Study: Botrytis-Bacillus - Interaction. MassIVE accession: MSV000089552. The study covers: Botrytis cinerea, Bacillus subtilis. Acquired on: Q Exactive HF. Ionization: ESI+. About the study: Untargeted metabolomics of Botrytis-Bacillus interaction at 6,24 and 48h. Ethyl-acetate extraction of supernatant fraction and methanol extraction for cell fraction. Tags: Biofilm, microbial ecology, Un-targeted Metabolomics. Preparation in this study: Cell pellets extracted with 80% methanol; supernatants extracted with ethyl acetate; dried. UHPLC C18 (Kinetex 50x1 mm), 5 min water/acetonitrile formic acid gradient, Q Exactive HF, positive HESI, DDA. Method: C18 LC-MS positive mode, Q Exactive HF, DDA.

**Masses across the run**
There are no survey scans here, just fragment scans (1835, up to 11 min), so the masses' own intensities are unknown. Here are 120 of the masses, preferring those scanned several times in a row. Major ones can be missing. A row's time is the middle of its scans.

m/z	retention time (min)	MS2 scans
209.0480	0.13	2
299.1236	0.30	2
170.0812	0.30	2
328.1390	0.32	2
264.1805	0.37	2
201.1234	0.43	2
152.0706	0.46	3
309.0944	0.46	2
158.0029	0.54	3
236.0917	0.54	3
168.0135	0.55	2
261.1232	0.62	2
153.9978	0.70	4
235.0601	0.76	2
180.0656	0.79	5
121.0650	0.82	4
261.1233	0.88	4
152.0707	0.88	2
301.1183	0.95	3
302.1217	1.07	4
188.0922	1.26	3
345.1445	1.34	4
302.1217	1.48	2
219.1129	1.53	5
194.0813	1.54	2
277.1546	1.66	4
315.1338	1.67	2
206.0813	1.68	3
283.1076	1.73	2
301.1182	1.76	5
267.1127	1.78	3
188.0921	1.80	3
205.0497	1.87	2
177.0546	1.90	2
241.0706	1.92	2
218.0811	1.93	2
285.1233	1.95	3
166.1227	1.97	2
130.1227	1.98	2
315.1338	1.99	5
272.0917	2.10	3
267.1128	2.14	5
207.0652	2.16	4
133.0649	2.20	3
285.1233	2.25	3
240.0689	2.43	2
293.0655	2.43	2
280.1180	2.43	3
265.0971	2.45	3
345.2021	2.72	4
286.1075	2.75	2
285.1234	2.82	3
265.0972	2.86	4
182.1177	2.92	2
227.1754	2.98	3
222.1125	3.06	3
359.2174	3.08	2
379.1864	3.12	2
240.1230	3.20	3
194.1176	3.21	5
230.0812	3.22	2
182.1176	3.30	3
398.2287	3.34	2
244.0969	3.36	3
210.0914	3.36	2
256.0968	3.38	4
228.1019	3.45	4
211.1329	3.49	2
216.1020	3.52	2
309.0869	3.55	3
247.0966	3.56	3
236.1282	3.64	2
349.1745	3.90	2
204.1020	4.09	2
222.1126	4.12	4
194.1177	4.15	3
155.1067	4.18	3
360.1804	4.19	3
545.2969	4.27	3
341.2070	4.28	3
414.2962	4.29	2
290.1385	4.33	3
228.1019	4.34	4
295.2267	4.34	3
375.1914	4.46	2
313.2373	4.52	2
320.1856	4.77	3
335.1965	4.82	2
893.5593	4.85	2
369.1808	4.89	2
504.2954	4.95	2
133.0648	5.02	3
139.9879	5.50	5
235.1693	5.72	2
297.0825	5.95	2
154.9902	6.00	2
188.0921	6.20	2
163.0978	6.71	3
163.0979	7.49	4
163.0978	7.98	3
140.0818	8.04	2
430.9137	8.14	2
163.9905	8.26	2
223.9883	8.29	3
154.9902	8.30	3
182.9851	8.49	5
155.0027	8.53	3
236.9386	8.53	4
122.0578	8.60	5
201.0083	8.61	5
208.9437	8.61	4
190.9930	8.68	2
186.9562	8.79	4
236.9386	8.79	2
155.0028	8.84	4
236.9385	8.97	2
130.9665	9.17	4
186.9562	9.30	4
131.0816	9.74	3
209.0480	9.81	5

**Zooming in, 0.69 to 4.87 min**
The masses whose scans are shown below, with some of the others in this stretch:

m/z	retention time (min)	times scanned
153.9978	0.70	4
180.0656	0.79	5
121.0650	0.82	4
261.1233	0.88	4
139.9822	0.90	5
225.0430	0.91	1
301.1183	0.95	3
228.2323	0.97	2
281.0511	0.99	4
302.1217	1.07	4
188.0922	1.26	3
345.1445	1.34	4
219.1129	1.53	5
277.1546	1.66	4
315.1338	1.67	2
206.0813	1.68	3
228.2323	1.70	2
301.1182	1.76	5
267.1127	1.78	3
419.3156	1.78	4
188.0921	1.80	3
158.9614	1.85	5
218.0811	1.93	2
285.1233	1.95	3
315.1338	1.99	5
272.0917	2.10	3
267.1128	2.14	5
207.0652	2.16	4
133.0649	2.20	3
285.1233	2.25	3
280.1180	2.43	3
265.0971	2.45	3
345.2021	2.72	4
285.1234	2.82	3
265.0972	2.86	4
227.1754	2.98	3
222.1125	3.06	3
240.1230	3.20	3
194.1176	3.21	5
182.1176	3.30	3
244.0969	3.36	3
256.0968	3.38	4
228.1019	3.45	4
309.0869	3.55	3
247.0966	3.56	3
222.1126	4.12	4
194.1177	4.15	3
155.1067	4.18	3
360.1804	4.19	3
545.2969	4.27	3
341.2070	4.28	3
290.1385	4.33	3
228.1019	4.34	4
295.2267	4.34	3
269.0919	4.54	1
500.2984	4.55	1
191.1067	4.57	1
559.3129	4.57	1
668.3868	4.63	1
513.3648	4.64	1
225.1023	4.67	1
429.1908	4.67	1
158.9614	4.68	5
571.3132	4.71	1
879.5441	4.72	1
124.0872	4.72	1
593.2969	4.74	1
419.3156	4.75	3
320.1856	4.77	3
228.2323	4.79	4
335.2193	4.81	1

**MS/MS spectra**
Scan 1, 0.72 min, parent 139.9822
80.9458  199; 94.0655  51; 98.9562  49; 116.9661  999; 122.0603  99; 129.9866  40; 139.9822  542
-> Likely inorganic or metal-containing ion. (p = 0.80)

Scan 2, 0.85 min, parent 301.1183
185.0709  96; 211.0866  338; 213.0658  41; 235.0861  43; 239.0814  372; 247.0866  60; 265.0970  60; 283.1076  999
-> [M+H]+ of C16H16N2O4; best candidate, uncertain: 3,4,5-trihydroxy-1-(9H-pyrido[3,4-b]indol-1-yl)pentan-1-one, O=C(CC(O)C(O)CO)c1nccc2c1[nH]c1ccccc12. (p = 0.64). Likely class: Harmala alkaloids.
Ranked candidates for C16H16N2O4 [M+H]+:
  3,4,5-trihydroxy-1-(9H-pyrido[3,4-b]indol-1-yl)pentan-1-one, O=C(CC(O)C(O)CO)c1nccc2c1[nH]c1ccccc12 64%
  3,4,5-trihydroxy-2-(9H-pyrido[3,4-b]indol-1-yl)pentanal, O=CC(c1nccc2c1[nH]c1ccccc12)C(O)C(O)CO 3%
  none of these 33%
Peaks:
  185.0709 C11H9N2O+ (loss of C5H8O3)
  211.0866 C13H11N2O+ (loss of C3H6O3)
  213.0658 C12H9N2O2+ (loss of C4H8O2)
  239.0814 C14H11N2O2+ (loss of C2H6O2)
  247.0866 C16H11N2O+ (loss of 3 H2O)
  265.0970 C16H13N2O2+ (loss of 2 H2O)
  283.1076 C16H15N2O3+ (loss of H2O)

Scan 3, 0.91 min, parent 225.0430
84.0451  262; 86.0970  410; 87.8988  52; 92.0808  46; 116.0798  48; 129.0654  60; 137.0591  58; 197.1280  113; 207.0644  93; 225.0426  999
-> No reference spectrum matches. No formula scored well. Fragments with one fitting formula: 84.0451 C4H6NO+. Possible markers: 84.0451 (glutamate or glutamine fragment).

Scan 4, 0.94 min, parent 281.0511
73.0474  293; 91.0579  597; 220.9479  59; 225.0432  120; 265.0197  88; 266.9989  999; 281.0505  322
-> Likely siloxane background ion. (p = 0.95)

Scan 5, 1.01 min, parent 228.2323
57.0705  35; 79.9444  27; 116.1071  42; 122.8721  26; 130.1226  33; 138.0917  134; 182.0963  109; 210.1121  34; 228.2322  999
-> Tentative composition C14H30NO+. A better scan would help confirm this.

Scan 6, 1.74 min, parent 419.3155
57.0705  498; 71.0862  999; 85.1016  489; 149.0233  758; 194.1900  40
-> Likely formula C26H42O4 ([M+H]+, ion C26H43O4+). (p = 0.98). Likely class: Benzene and substituted derivatives.
Peaks:
  57.0705 C4H9+
  71.0862 C5H11+
  85.1016 C6H13+
  149.0233 C8H5O3+

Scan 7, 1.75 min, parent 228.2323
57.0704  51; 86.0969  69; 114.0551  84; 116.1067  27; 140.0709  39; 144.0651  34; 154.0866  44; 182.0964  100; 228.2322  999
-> Composition C14H30NO+; not identified further. A better scan would help confirm this.

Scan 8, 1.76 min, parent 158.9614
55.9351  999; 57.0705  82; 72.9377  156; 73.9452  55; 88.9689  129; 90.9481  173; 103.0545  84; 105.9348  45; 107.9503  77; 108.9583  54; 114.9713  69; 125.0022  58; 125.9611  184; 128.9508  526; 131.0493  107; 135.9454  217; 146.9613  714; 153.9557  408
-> Likely salt cluster ion. (p = 0.80)

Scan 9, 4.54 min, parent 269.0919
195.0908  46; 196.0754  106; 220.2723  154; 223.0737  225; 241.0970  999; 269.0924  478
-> Likely formula C15H12N2O3 ([M+H]+, ion C15H13N2O3+). (p = 0.78).
Peaks:
  196.0754 C13H10NO+ (loss of C2H3NO2)
  241.0970 C14H13N2O2+ (loss of CO)
  269.0924 C15H13N2O3+ (precursor)

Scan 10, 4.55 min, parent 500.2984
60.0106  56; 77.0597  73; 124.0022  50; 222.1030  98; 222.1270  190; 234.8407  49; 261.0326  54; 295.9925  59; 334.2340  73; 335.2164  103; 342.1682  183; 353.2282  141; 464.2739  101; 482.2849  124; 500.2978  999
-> Composition C27H43NNaO6+; not identified further. A better scan would help confirm this.

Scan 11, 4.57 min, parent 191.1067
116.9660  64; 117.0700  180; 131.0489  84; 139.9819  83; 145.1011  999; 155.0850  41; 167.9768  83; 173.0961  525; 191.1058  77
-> Likely Butylphthalide, CCCCC1OC(=O)c2ccccc21 (C12H14O2, [M+H]+). (p = 0.74). Likely class: Benzofurans.
Ranked candidates for C12H14O2 [M+H]+:
  Butylphthalide, CCCCC1OC(=O)c2ccccc21 74%
  none of these 26%
Peaks:
  117.0700 C9H9+ (loss of C3H6O2)
  131.0489 C9H7O+ (loss of C3H8O)
  145.1011 C11H13+ (loss of CH2O2)
  155.0850 C12H11+ (loss of 2 H2O)
  173.0961 C12H13O+ (loss of H2O)
  191.1058 C12H15O2+ (precursor)

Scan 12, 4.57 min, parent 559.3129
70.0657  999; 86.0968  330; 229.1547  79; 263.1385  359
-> Tentative composition C29H43N4O7+. (p = 0.67).
Peaks:
  70.0657 C4H8N+
  86.0968 C5H12N+
  229.1547 C11H21N2O3+

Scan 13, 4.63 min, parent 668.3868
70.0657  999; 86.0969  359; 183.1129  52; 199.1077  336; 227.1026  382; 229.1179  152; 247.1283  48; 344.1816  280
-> Tentative composition C32H54N5O10+. (p = 0.66).
Peaks:
  70.0657 C4H8N+
  86.0969 C5H12N+
  183.1129 C9H15N2O2+
  199.1077 C9H15N2O3+
  227.1026 C10H15N2O4+
  229.1179 C10H17N2O4+
  344.1816 C15H26N3O6+

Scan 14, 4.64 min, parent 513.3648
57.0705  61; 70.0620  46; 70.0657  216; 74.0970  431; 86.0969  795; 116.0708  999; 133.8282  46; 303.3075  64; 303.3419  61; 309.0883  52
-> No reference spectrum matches. Tentative formulas, best first: C26H49N4O6+ 0.24. Fragments with one fitting formula: 116.0708 C5H10NO2+, 86.0969 C5H12N+, 74.0970 C4H12N+, 70.0657 C4H8N+. Possible markers: 86.0969 (leucine or isoleucine immonium), 70.0657 (proline immonium).

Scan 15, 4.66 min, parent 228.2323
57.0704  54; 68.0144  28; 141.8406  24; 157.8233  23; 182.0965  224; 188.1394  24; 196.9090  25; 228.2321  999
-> Tentative composition C14H30NO+. A better scan would help confirm this.

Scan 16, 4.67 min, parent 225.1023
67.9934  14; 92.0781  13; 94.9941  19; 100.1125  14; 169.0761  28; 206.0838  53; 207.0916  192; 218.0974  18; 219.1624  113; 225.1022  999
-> Tentative composition C14H13N2O+. A better scan would help confirm this. (p = 0.84).
Peaks:
  169.0761 C11H9N2+ (loss of C3H4O)
  206.0838 C14H10N2+•
  207.0916 C14H11N2+ (loss of H2O)
  225.1022 C14H13N2O+ (precursor)

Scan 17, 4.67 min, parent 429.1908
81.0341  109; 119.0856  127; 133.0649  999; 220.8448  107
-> Tentative composition C24H29O7+. (p = 0.88).
Peaks:
  81.0341 C5H5O+
  119.0856 C9H11+
  133.0649 C9H9O+

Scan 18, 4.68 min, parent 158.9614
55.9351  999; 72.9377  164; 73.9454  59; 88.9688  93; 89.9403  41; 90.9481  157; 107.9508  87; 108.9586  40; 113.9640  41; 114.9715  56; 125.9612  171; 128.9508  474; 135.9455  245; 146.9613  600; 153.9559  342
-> Likely salt cluster ion. (p = 0.80)

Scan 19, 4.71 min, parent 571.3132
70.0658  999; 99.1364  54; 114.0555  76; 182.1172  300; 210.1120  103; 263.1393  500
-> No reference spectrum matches. Tentative formulas, best first: C30H43N4O7+ 0.10. Fragments with one fitting formula: 114.0555 C5H8NO2+, 70.0658 C4H8N+. Possible markers: 70.0658 (proline immonium).

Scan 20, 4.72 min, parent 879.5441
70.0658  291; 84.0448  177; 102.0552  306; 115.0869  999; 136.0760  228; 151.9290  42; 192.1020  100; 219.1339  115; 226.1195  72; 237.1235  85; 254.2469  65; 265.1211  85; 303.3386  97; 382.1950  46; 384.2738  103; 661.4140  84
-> Tentative composition C40H85N2O14P2+. Another ion of the same compound would help confirm this. (p = 0.60).
Peaks:
  70.0658 C4H8N+
  84.0448 C4H6NO+
  102.0552 C4H8NO2+
  115.0869 C5H11N2O+
  136.0760 C8H10NO+
  192.1020 C11H14NO2+
  219.1339 C9H19N2O4+
  237.1235 C12H17N2O3+
  265.1211 C11H22O5P+

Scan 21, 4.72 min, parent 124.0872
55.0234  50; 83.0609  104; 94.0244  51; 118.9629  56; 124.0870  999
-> Composition C6H10N3+; not identified further. A better scan would help confirm this.

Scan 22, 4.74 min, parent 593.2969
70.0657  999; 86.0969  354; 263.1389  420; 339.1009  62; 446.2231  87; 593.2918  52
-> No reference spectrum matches. No formula scored well. Fragments with one fitting formula: 86.0969 C5H12N+, 70.0657 C4H8N+. Possible markers: 86.0969 (leucine or isoleucine immonium), 70.0657 (proline immonium).

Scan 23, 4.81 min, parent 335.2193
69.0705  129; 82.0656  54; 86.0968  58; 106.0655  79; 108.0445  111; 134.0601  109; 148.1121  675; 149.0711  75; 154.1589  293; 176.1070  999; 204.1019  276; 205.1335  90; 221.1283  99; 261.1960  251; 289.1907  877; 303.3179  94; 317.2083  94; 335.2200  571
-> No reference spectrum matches. No formula scored well. Fragments with one fitting formula: 154.1589 C10H20N+, 148.1121 C10H14N+, 108.0445 C6H6NO+, 106.0655 C7H8N+, 86.0968 C5H12N+, 82.0656 C5H8N+, 69.0705 C5H9+.

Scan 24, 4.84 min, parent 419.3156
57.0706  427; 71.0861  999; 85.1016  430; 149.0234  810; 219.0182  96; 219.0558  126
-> Likely formula C26H42O4 ([M+H]+, ion C26H43O4+). (p = 0.97). Likely class: Benzene and substituted derivatives.
Peaks:
  57.0706 C4H9+
  71.0861 C5H11+
  85.1016 C6H13+
  149.0234 C8H5O3+

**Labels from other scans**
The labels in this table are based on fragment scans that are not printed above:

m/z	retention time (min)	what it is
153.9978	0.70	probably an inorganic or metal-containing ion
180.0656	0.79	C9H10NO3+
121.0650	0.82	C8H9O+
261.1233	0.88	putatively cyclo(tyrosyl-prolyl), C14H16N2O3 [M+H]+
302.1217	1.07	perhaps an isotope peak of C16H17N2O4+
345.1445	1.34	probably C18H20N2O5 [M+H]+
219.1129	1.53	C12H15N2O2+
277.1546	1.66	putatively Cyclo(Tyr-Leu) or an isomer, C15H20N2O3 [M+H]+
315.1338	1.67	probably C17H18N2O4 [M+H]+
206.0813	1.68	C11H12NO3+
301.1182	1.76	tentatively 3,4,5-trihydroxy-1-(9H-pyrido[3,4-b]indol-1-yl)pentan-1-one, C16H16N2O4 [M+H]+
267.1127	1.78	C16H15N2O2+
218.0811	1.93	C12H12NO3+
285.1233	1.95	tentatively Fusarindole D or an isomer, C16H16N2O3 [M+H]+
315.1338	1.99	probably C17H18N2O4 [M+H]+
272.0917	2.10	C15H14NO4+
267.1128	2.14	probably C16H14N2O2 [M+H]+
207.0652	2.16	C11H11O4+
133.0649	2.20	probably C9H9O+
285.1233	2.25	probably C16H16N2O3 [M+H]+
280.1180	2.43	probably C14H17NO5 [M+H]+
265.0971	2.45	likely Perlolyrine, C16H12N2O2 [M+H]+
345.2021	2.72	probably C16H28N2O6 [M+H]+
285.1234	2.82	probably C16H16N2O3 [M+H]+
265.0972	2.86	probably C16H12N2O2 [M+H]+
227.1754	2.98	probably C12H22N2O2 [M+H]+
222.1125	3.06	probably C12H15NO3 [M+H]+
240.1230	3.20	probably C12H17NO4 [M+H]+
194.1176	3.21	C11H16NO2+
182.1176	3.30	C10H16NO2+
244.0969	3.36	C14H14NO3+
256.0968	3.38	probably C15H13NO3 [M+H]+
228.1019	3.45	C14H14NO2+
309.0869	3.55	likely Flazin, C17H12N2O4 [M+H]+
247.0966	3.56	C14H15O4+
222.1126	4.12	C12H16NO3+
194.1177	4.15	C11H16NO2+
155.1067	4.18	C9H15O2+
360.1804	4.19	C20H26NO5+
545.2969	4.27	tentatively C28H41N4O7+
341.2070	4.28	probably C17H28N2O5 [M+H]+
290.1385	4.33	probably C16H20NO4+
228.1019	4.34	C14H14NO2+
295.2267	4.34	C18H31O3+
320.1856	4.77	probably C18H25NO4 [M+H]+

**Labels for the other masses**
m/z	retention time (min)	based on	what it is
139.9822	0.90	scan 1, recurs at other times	probably an inorganic or metal-containing ion (perhaps background, or a peak's tail)
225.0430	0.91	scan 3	unknown
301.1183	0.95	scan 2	tentatively 3,4,5-trihydroxy-1-(9H-pyrido[3,4-b]indol-1-yl)pentan-1-one, C16H16N2O4 [M+H]+
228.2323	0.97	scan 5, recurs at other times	tentatively C14H30NO+ (perhaps background, or a peak's tail)
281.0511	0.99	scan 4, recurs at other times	probably a siloxane background ion (perhaps background, or a peak's tail)
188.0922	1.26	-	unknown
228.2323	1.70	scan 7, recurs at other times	probably C14H30NO+ (perhaps background, or a peak's tail)
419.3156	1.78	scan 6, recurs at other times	probably C26H42O4 [M+H]+ (perhaps background, or a peak's tail)
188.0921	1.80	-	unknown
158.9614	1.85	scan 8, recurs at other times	probably a salt cluster ion (perhaps background, or a peak's tail)
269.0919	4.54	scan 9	probably C15H12N2O3 [M+H]+
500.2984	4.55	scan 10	probably C27H43NNaO6+
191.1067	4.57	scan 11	likely Butylphthalide, C12H14O2 [M+H]+
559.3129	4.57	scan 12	tentatively C29H43N4O7+
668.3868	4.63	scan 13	tentatively C32H54N5O10+
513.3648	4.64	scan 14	unknown
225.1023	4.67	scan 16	tentatively C14H13N2O+
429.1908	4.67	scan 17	tentatively C24H29O7+
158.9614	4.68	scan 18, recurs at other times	probably a salt cluster ion (perhaps background, or a peak's tail)
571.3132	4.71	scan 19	unknown
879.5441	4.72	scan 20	tentatively C40H85N2O14P2+
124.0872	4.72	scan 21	probably C6H10N3+
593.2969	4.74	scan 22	unknown
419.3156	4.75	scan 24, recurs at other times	probably C26H42O4 [M+H]+ (perhaps background, or a peak's tail)
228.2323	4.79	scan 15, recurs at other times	tentatively C14H30NO+ (perhaps background, or a peak's tail)
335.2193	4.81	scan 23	unknown